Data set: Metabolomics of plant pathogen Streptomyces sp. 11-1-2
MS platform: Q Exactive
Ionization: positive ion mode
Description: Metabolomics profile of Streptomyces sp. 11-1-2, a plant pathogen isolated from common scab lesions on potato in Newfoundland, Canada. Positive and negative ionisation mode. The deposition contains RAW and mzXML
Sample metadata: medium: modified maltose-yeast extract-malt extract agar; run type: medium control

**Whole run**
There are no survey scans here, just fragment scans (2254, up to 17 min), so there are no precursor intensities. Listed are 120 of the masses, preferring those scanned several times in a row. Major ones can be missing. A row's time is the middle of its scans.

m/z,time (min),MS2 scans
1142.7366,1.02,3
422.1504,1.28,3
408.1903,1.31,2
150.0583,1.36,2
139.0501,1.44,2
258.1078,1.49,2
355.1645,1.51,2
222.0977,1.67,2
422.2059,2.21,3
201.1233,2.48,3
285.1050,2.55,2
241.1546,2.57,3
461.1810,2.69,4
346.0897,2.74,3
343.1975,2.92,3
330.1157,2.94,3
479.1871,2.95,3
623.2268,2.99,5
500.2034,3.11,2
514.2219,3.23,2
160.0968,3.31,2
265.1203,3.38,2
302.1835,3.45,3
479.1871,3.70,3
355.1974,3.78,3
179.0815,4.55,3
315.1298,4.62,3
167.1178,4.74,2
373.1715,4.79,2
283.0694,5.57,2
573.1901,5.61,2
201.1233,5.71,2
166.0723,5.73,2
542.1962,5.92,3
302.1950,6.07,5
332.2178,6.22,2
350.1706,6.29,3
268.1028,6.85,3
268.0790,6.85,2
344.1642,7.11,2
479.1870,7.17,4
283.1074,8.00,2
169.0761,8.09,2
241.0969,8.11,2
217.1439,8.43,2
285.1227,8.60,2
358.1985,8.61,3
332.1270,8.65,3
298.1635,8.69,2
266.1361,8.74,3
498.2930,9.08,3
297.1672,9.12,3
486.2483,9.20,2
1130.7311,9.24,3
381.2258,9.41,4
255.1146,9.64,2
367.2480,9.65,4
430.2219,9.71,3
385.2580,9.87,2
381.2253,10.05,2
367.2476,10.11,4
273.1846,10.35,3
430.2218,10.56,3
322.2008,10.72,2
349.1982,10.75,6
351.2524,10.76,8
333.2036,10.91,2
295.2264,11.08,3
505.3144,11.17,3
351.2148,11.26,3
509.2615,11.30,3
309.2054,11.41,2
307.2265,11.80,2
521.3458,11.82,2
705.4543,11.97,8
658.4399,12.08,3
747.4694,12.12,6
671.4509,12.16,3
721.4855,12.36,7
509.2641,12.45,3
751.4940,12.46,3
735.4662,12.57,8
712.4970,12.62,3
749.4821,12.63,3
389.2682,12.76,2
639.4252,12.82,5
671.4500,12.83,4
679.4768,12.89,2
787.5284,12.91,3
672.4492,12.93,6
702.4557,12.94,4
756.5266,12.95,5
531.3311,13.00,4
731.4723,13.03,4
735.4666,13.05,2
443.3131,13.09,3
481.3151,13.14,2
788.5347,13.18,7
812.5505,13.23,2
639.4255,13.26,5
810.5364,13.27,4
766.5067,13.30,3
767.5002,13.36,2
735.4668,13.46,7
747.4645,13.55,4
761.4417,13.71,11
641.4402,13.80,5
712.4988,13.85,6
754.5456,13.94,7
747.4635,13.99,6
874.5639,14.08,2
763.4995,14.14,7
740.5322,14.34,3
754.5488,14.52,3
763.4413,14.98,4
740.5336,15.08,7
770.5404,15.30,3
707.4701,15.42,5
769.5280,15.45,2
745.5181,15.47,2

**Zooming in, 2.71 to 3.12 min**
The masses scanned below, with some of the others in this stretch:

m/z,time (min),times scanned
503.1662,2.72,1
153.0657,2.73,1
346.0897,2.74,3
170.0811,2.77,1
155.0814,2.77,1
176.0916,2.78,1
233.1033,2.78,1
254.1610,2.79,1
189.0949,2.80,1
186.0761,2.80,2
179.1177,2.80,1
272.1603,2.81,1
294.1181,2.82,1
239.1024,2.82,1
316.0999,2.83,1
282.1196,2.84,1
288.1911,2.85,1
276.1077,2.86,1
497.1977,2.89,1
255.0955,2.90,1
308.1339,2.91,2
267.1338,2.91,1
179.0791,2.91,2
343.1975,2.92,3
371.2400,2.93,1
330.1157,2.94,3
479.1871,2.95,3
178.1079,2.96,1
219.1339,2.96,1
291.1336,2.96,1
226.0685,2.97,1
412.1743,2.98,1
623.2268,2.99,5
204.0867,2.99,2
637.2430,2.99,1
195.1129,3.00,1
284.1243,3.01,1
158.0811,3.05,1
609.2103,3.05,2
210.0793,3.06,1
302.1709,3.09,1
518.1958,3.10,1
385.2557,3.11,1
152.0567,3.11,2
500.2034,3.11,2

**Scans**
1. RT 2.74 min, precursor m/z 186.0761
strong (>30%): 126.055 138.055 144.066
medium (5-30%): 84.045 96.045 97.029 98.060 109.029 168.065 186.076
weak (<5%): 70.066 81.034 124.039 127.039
Ion formula C8H12NO4+; adduct and structure open. Class: Organooxygen compounds.
Annotated peaks:
70.066: C4H8N+ (loss of C4H4O4)
81.034: C5H5O+ (loss of C3H7NO3)
84.045: C4H6NO+ (loss of C4H6O3)
96.045: C5H6NO+ (loss of C3H6O3)
97.029: C5H5O2+ (loss of C3H7NO2)
98.060: C5H8NO+ (loss of C3H4O3)
109.029: C6H5O2+ (loss of C2H7NO2)
126.055: C6H8NO2+ (loss of C2H4O2)
138.055: C7H8NO2+ (loss of CH4O2)
144.066: C6H10NO3+ (loss of C2H2O)
168.065: C8H10NO3+ (loss of H2O)
186.076: C8H12NO4+ (precursor)

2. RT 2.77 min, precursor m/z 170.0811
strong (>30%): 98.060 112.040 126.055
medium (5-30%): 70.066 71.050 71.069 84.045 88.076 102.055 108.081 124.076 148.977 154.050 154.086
Ion formula C8H12NO3+; adduct and structure open.
Annotated peaks:
70.066: C4H8N+ (loss of C4H4O3)
71.050: C4H7O+ (loss of C4H5NO2)
84.045: C4H6NO+ (loss of C4H6O2)
88.076: C4H10NO+ (loss of C4H2O2)
98.060: C5H8NO+ (loss of C3H4O2)
102.055: C4H8NO2+ (loss of C4H4O)
108.081: C7H10N+ (loss of CH2O3)
112.040: C5H6NO2+ (loss of C3H6O)
124.076: C7H10NO+ (loss of CH2O2)
126.055: C6H8NO2+ (loss of C2H4O)
154.050: C7H8NO3+ (loss of CH4)

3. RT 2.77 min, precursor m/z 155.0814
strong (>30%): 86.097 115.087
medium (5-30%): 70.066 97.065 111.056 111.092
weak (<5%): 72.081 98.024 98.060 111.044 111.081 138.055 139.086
Ion formula C7H11N2O2+; adduct and structure open. Much of the strong signal is not assigned to this ion.

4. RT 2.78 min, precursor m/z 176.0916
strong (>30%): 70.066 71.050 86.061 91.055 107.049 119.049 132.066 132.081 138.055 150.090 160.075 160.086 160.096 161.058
Ion C7H14NO4+, likely [M+H]+ of C7H13NO4; structure open.

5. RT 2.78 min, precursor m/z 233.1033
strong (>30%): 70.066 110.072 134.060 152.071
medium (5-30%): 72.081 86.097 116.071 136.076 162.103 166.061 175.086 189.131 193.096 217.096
Tentative composition C11H13N4O2+.
Annotated peaks:
70.066: C4H8N+ (loss of C7H5N3O2)
110.072: C5H8N3+ (loss of C6H5NO2)
116.071: C5H10NO2+ (loss of C6H3N3)
134.060: C8H8NO+ (loss of C3H5N3O)
136.076: C8H10NO+ (loss of C3H3N3O)
152.071: C8H10NO2+ (loss of C3H3N3)
162.103: C9H12N3+ (loss of C2HNO2)
166.061: C7H8N3O2+ (loss of C4H5N)
175.086: C10H11N2O+ (loss of CH2N2O)

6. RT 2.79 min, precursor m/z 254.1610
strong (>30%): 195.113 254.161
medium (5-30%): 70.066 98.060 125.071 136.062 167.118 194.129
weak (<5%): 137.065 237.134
Ion C11H20N5O2+, likely [M+H]+ of C11H19N5O2; structure open. Class: Carboxylic acids and derivatives.
Structure candidates for C11H19N5O2 [M+H]+, most likely first:
Verpacamide A, NC(N)=NCCCC1NC(=O)C2CCCN2C1=O 57%
not listed 43%
Annotated peaks:
70.066: C4H8N+ (loss of C7H12N4O2)
98.060: C5H8NO+ (loss of C6H12N4O)
125.071: C6H9N2O+ (loss of C5H11N3O)
136.062: C5H6N5+ (loss of C6H14O2)
167.118: C9H15N2O+ (loss of C2H5N3O)
194.129: C10H16N3O+ (loss of CH4N2O)
195.113: C10H15N2O2+ (loss of CH5N3)
237.134: C11H17N4O2+ (loss of NH3)
254.161: C11H20N5O2+ (precursor)

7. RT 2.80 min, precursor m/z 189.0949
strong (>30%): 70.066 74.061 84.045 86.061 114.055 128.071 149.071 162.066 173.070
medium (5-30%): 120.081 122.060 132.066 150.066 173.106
No confident formula. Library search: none.

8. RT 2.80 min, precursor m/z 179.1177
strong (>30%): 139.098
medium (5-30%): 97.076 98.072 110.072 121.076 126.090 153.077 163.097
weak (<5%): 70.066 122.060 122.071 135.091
Ion formula C10H15N2O+; adduct and structure open. This scan alone may not settle the call.

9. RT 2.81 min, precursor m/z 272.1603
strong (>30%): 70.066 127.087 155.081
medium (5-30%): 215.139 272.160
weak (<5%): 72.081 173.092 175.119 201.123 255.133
Ion C12H22N3O4+, likely [M+H]+ of C12H21N3O4; structure open. Class: Polypeptides.
Structure candidates for C12H21N3O4 [M+H]+, most likely first:
Gly-Pro-Val, CC(C)C(NC(=O)C1CCCN1C(=O)CN)C(=O)O 53%
not listed 47%
Annotated peaks:
70.066: C4H8N+
72.081: C4H10N+
127.087: C6H11N2O+ (loss of C6H11NO3)
155.081: C7H11N2O2+ (loss of C5H11NO2)
173.092: C7H13N2O3+ (loss of C5H9NO)
215.139: C10H19N2O3+ (loss of C2H3NO)
272.160: C12H22N3O4+ (precursor)

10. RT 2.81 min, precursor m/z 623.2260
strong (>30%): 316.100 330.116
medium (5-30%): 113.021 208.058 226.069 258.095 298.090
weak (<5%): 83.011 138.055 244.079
Tentative composition C23H40N2NaO16+.
Annotated peaks:
83.011: C2H4NaO2+
113.021: C3H6NaO3+
208.058: C8H11NNaO4+
226.069: C8H13NNaO5+
244.079: C8H15NNaO6+
258.095: C9H17NNaO6+
298.090: C11H17NNaO7+
316.100: C11H19NNaO8+
330.116: C12H21NNaO8+

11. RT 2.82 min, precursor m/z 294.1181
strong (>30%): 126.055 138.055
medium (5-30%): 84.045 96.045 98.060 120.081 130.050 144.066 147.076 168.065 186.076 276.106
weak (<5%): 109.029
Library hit: N-Acetylmuramic Acid; C11H19NO8; [M+H]+; CC(O)=NC1C(O)OC(CO)C(O)C1OC(C)C(=O)O. Compound class: Organic oxygen compounds / Organooxygen compounds.
Annotated peaks:
84.045: C4H6NO+
96.045: C5H6NO+ (loss of C6H14O7)
98.060: C5H8NO+ (loss of C6H12O7)
109.029: C6H5O2+
126.055: C6H8NO2+ (loss of C5H12O6)
138.055: C7H8NO2+
144.066: C6H10NO3+ (loss of C5H10O5)
168.065: C8H10NO3+
186.076: C8H12NO4+ (loss of C3H8O4)

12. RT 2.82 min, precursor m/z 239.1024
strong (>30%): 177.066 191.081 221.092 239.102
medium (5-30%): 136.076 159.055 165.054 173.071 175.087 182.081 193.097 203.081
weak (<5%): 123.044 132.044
Ion C11H15N2O4+, likely [M+H]+ of C11H14N2O4; structure open.
Annotated peaks:
123.044: C7H7O2+ (loss of C4H8N2O2)
132.044: C8H6NO+ (loss of C3H9NO3)
136.076: C8H10NO+ (loss of C3H5NO3)
159.055: C9H7N2O+
165.054: C9H9O3+ (loss of C2H6N2O)
173.071: C10H9N2O+
175.087: C10H11N2O+ (loss of CH2O2 + H2O)
177.066: C9H9N2O2+ (loss of C2H6O2)
182.081: C9H12NO3+ (loss of C2H3NO)
191.081: C10H11N2O2+ (loss of CH4O2)
193.097: C10H13N2O2+ (loss of CH2O2)
203.081: C11H11N2O2+ (loss of 2 H2O)
221.092: C11H13N2O3+ (loss of H2O)
239.102: C11H15N2O4+ (precursor)

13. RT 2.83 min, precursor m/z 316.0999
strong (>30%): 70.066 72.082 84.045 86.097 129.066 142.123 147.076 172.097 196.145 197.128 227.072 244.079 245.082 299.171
Appears at about the same time as scan 11, and together they fit one molecule, C11H19NO8, as [M+H]+ there and [M+Na]+ here. That would make the ion C11H19NNaO8+.

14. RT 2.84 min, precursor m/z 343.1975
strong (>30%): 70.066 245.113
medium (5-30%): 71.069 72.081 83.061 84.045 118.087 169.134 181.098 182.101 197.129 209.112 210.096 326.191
Ion C15H27N4O5+, likely [M+H]+ of C15H26N4O5; structure open.
Structure candidates for C15H26N4O5 [M+H]+, most likely first:
Gln-Pro-Val, CC(C)C(NC(=O)C1CCCN1C(=O)C(N)CCC(N)=O)C(=O)O 20%
not listed 80%
Annotated peaks:
70.066: C4H8N+
72.081: C4H10N+
83.061: C4H7N2+
84.045: C4H6NO+
118.087: C5H12NO2+
169.134: C9H17N2O+ (loss of C6H10N2O4)
181.098: C9H13N2O2+ (loss of C6H14N2O3)
197.129: C10H17N2O2+ (loss of C5H10N2O3)
245.113: C10H17N2O5+ (loss of C5H10N2)

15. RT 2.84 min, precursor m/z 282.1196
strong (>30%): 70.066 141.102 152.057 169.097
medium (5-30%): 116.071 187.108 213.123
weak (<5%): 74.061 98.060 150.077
Tentative composition C11H16N5O4+. This spectrum alone may not be enough to confirm it.
Structure candidates for C11H15N5O4 [M+H]+, most likely first:
1-Methyladenosine, Cn1cnc2c(ncn2C2OC(CO)C(O)C2O)c1=N 15%
8-Methyladenosine, Cc1nc2c(N)ncnc2n1C1OC(CO)C(O)C1O 3%
not listed 82%
Annotated peaks:
70.066: C4H8N+
116.071: C5H10NO2+ (loss of C6H6N4O2)
141.102: C7H13N2O+ (loss of C4H3N3O3)
152.057: C5H6N5O+ (loss of C6H10O3)
169.097: C8H13N2O2+ (loss of C3H3N3O2)
187.108: C8H15N2O3+ (loss of C3HN3O)

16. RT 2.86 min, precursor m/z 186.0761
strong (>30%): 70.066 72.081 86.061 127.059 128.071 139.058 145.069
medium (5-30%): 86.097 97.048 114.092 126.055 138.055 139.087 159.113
Ion C8H12NO4+, likely [M+H]+ of C8H11NO4; structure open.
Annotated peaks:
70.066: C4H8N+ (loss of C4H4O4)
72.081: C4H10N+ (loss of C4H2O4)
86.061: C4H8NO+ (loss of C4H4O3)
86.097: C5H12N+ (loss of C3O4)
114.092: C6H12NO+ (loss of C2O3)
126.055: C6H8NO2+ (loss of C2H4O2)
128.071: C6H10NO2+ (loss of C2H2O2)
138.055: C7H8NO2+ (loss of CH4O2)

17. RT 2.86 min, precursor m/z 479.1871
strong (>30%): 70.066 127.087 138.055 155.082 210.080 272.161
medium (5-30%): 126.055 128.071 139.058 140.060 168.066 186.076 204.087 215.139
Ion formula C19H31N2O12+; adduct and structure open.
Annotated peaks:
70.066: C4H8N+
126.055: C6H8NO2+
127.087: C6H11N2O+
128.071: C6H10NO2+
138.055: C7H8NO2+
155.082: C7H11N2O2+
168.066: C8H10NO3+
186.076: C8H12NO4+
204.087: C8H14NO5+
210.080: C13H10N2O+•
215.139: C10H19N2O3+

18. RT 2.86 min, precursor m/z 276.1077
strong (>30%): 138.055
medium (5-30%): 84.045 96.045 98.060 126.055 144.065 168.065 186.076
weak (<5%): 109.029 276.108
Ion formula C11H18NO7+; adduct and structure open. Class: Organooxygen compounds.
Annotated peaks:
84.045: C4H6NO+ (loss of C7H12O6)
96.045: C5H6NO+ (loss of C6H12O6)
98.060: C5H8NO+ (loss of C6H10O6)
126.055: C6H8NO2+ (loss of C5H10O5)
138.055: C7H8NO2+ (loss of C4H10O5)
144.065: C6H10NO3+ (loss of C5H8O4)
168.065: C8H10NO3+ (loss of C3H8O4)
186.076: C8H12NO4+ (loss of C3H6O3)
276.108: C11H18NO7+ (precursor)

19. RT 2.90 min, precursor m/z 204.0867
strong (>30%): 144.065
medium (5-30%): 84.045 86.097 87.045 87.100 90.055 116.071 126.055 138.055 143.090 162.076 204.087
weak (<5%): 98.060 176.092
Ion formula C8H14NO5+; adduct and structure open.
Annotated peaks:
84.045: C4H6NO+ (loss of C4H8O4)
86.097: C5H12N+ (loss of C3H2O5)
87.045: C4H7O2+ (loss of C4H7NO3)
90.055: C3H8NO2+ (loss of C5H6O3)
98.060: C5H8NO+ (loss of C3H6O4)
116.071: C5H10NO2+ (loss of C3H4O3)
126.055: C6H8NO2+ (loss of C2H6O3)
138.055: C7H8NO2+
144.065: C6H10NO3+ (loss of C2H4O2)
162.076: C6H12NO4+ (loss of C2H2O)
176.092: C7H14NO4+ (loss of CO)
204.087: C8H14NO5+ (precursor)

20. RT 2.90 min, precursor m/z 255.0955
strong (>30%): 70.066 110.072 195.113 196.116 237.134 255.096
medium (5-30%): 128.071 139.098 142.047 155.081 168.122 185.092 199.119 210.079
By mass alone: 155.081 C7H11N2O2+, 139.098 C6H11N4+, 128.071 C6H10NO2+, 110.072 C5H8N3+. Often a marker: 110.072 (histidine immonium); isomers are possible. No confident formula. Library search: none.

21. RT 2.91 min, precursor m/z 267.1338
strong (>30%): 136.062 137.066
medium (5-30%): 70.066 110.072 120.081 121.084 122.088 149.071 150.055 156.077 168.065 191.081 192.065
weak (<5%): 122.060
Tentative composition C13H19N2O4+.

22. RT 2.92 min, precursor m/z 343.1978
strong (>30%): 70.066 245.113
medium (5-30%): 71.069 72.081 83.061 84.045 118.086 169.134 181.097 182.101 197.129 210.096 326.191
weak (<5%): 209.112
Ion C15H27N4O5+, likely [M+H]+ of C15H26N4O5; structure open.
Structure candidates for C15H26N4O5 [M+H]+, most likely first:
Gln-Pro-Val, CC(C)C(NC(=O)C1CCCN1C(=O)C(N)CCC(N)=O)C(=O)O 20%
not listed 80%
Annotated peaks:
70.066: C4H8N+
72.081: C4H10N+
83.061: C4H7N2+
84.045: C4H6NO+
118.086: C5H12NO2+
169.134: C9H17N2O+ (loss of C6H10N2O4)
181.097: C9H13N2O2+ (loss of C6H14N2O3)
197.129: C10H17N2O2+ (loss of C5H10N2O3)
245.113: C10H17N2O5+ (loss of C5H10N2)

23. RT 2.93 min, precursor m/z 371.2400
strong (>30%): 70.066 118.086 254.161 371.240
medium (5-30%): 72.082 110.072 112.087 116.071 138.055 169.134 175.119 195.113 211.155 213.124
[M+H]+ of C16H30N6O4; probably Arg-Val-Pro, CC(C)C(NC(=O)C(N)CCCN=C(N)N)C(=O)N1CCCC1C(=O)O or a near isomer. Class: Carboxylic acids and derivatives.
Annotated peaks:
70.066: C4H8N+
72.082: C4H10N+
110.072: C5H8N3+
112.087: C5H10N3+
116.071: C5H10NO2+
118.086: C5H12NO2+
138.055: C7H8NO2+
169.134: C9H17N2O+
175.119: C6H15N4O2+ (loss of C10H16N2O2)
195.113: C10H15N2O2+ (loss of C6H16N4O2)
211.155: C10H19N4O+ (loss of C6H12N2O3)
213.124: C10H17N2O3+ (loss of C6H14N4O)
254.161: C11H20N5O2+ (loss of C5H11NO2)
371.240: C16H31N6O4+ (precursor)

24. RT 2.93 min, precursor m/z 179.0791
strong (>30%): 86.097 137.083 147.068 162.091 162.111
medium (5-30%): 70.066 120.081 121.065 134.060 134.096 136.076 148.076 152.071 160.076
Tentative composition C7H12N2NaO2+. Another ion of the same compound would help confirm this. Much of the strong signal is not assigned to this ion.

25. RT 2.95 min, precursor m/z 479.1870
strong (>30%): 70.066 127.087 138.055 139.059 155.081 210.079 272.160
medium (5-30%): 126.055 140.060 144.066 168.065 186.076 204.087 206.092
Ion formula C19H31N2O12+; adduct and structure open.
Annotated peaks:
70.066: C4H8N+
126.055: C6H8NO2+
127.087: C6H11N2O+
138.055: C7H8NO2+
144.066: C6H10NO3+
155.081: C7H11N2O2+
168.065: C8H10NO3+
186.076: C8H12NO4+
204.087: C8H14NO5+
210.079: C13H10N2O+•

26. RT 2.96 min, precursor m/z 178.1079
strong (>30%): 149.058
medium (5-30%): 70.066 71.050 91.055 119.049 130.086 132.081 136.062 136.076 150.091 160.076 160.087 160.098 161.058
Precursor loses H2O to 160.098, C3H6 to 136.062. By mass alone: 136.062 C5H6N5+, 130.086 C6H12NO2+. No confident formula. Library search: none.

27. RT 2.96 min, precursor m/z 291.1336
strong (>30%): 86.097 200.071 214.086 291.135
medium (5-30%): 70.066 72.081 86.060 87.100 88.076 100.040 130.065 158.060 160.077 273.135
Tentative composition C15H19N2O4+.
Annotated peaks:
70.066: C4H8N+
72.081: C4H10N+
86.060: C4H8NO+
86.097: C5H12N+
88.076: C4H10NO+
100.040: C4H6NO2+ (loss of C11H13NO2)
130.065: C9H8N+ (loss of C6H11NO4)
158.060: C10H8NO+ (loss of C5H11NO3)
200.071: C12H10NO2+ (loss of C3H9NO2)
214.086: C13H12NO2+ (loss of C2H7NO2)
291.135: C15H19N2O4+ (precursor)

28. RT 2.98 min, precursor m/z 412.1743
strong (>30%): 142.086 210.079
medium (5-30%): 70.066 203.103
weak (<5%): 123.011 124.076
By mass alone: 142.086 C7H12NO2+. Candidate ion formulas, none certain: C15H30N3O8S+ 0.14. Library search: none.

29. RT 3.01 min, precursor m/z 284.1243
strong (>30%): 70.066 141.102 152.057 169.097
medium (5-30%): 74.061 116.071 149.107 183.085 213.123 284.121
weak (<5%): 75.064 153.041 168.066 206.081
By mass alone: 169.097 C8H13N2O2+, 149.107 C9H13N2+, 141.102 C7H13N2O+, 116.071 C5H10NO2+. No confident formula. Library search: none.

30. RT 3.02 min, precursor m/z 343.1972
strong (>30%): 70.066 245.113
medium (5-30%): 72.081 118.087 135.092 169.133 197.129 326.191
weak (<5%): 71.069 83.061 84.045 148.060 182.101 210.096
Ion C15H27N4O5+, likely [M+H]+ of C15H26N4O5; structure open.
Structure candidates for C15H26N4O5 [M+H]+, most likely first:
Gln-Pro-Val, CC(C)C(NC(=O)C1CCCN1C(=O)C(N)CCC(N)=O)C(=O)O 20%
not listed 80%
Annotated peaks:
70.066: C4H8N+
72.081: C4H10N+
83.061: C4H7N2+
118.087: C5H12NO2+
135.092: C8H11N2+
169.133: C9H17N2O+ (loss of C6H10N2O4)
197.129: C10H17N2O2+ (loss of C5H10N2O3)
245.113: C10H17N2O5+ (loss of C5H10N2)

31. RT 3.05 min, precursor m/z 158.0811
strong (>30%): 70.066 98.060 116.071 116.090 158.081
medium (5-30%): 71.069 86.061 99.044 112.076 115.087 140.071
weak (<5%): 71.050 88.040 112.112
Ion formula C7H12NO3+; adduct and structure open.
Structure candidates for C7H11NO3 [M+H]+, most likely first:
N-acetylproline, CC(=O)N1CCCC1C(=O)O 15%
1-acetylpyrrolidine-3-carboxylic acid, CC(=O)N1CCC(C(=O)O)C1 5%
not listed 80%
Annotated peaks:
70.066: C4H8N+ (loss of C3H4O3)
71.050: C4H7O+ (loss of C3H5NO2)
86.061: C4H8NO+ (loss of C3H4O2)
88.040: C3H6NO2+ (loss of C4H6O)
98.060: C5H8NO+ (loss of C2H4O2)
99.044: C5H7O2+ (loss of C2H5NO)
112.076: C6H10NO+ (loss of CH2O2)
116.071: C5H10NO2+ (loss of C2H2O)
140.071: C7H10NO2+ (loss of H2O)
158.081: C7H12NO3+ (precursor)

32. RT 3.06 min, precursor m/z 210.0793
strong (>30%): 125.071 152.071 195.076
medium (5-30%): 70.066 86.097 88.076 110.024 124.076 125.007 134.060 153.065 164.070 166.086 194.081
Tentative composition C7H16NO4S+. This spectrum alone may not be enough to confirm it. Much of the strong signal is not assigned to this ion.

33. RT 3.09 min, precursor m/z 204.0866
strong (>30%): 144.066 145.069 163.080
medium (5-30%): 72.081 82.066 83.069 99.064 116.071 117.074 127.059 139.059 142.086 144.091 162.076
Ion formula C8H14NO5+; adduct and structure open. This scan alone may not settle the call. Much of the strong signal is not assigned to this ion.

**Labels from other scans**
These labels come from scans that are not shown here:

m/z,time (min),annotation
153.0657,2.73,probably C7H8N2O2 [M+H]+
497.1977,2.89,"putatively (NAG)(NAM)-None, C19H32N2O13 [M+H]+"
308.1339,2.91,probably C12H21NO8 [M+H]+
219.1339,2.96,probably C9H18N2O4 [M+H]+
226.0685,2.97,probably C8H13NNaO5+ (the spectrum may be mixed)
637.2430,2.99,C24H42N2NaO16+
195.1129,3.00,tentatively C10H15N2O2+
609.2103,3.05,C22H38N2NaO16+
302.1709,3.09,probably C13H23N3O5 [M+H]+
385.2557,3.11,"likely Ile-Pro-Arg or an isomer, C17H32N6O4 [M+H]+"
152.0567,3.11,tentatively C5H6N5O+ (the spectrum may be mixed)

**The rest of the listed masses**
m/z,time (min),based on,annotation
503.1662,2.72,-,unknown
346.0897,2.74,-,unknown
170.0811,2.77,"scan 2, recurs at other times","C8H12NO3+ (perhaps background, or a peak's tail)"
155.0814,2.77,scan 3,probably C7H11N2O2+ (the spectrum may be mixed)
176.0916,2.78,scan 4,probably C7H13NO4 [M+H]+
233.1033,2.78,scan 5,tentatively C11H13N4O2+
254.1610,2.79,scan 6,probably C11H19N5O2 [M+H]+
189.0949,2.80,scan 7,unknown
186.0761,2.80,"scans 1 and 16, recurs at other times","probably C8H11NO4 [M+H]+ (perhaps background, or a peak's tail)"
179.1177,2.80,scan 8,probably C10H15N2O+
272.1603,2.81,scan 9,probably C12H21N3O4 [M+H]+
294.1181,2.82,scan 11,"putatively N-Acetylmuramic Acid, C11H19NO8 [M+H]+"
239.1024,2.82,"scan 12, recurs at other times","probably C11H14N2O4 [M+H]+ (perhaps background, or a peak's tail)"
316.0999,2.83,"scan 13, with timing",probably [M+Na]+ of the molecule that gives 294.1181 (putatively N-Acetylmuramic Acid)
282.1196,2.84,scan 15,tentatively C11H16N5O4+
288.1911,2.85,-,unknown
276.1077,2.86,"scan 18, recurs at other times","C11H18NO7+ (perhaps background, or a peak's tail)"
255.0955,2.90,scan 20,unknown
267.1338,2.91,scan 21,tentatively C13H19N2O4+
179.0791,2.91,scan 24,tentatively C7H12N2NaO2+ (the spectrum may be mixed)
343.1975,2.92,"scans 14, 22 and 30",probably C15H26N4O5 [M+H]+
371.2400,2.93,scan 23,"likely Arg-Val-Pro or an isomer, C16H30N6O4 [M+H]+"
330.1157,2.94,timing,probably [M+Na]+ of the molecule that gives 308.1339 (C12H21NO8)
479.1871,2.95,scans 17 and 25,C19H31N2O12+
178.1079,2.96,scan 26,unknown
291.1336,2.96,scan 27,tentatively C15H19N2O4+
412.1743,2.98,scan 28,unknown
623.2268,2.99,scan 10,tentatively C23H40N2NaO16+
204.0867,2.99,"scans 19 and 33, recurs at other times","C8H14NO5+ (perhaps background, or a peak's tail)"
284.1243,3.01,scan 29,unknown
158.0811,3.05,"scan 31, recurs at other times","C7H12NO3+ (perhaps background, or a peak's tail)"
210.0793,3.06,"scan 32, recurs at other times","tentatively C7H16NO4S+ (the spectrum may be mixed) (perhaps background, or a peak's tail)"
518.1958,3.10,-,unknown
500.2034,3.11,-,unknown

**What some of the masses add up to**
- At 2.82 min, 2 masses probably come from one molecule, putatively N-Acetylmuramic Acid (C11H19NO8): 294.1181 [M+H]+ and 316.0999 [M+Na]+.
- At 2.91 min, 2 masses probably come from one molecule, C12H21NO8: 308.1339 [M+H]+ and 330.1157 [M+Na]+.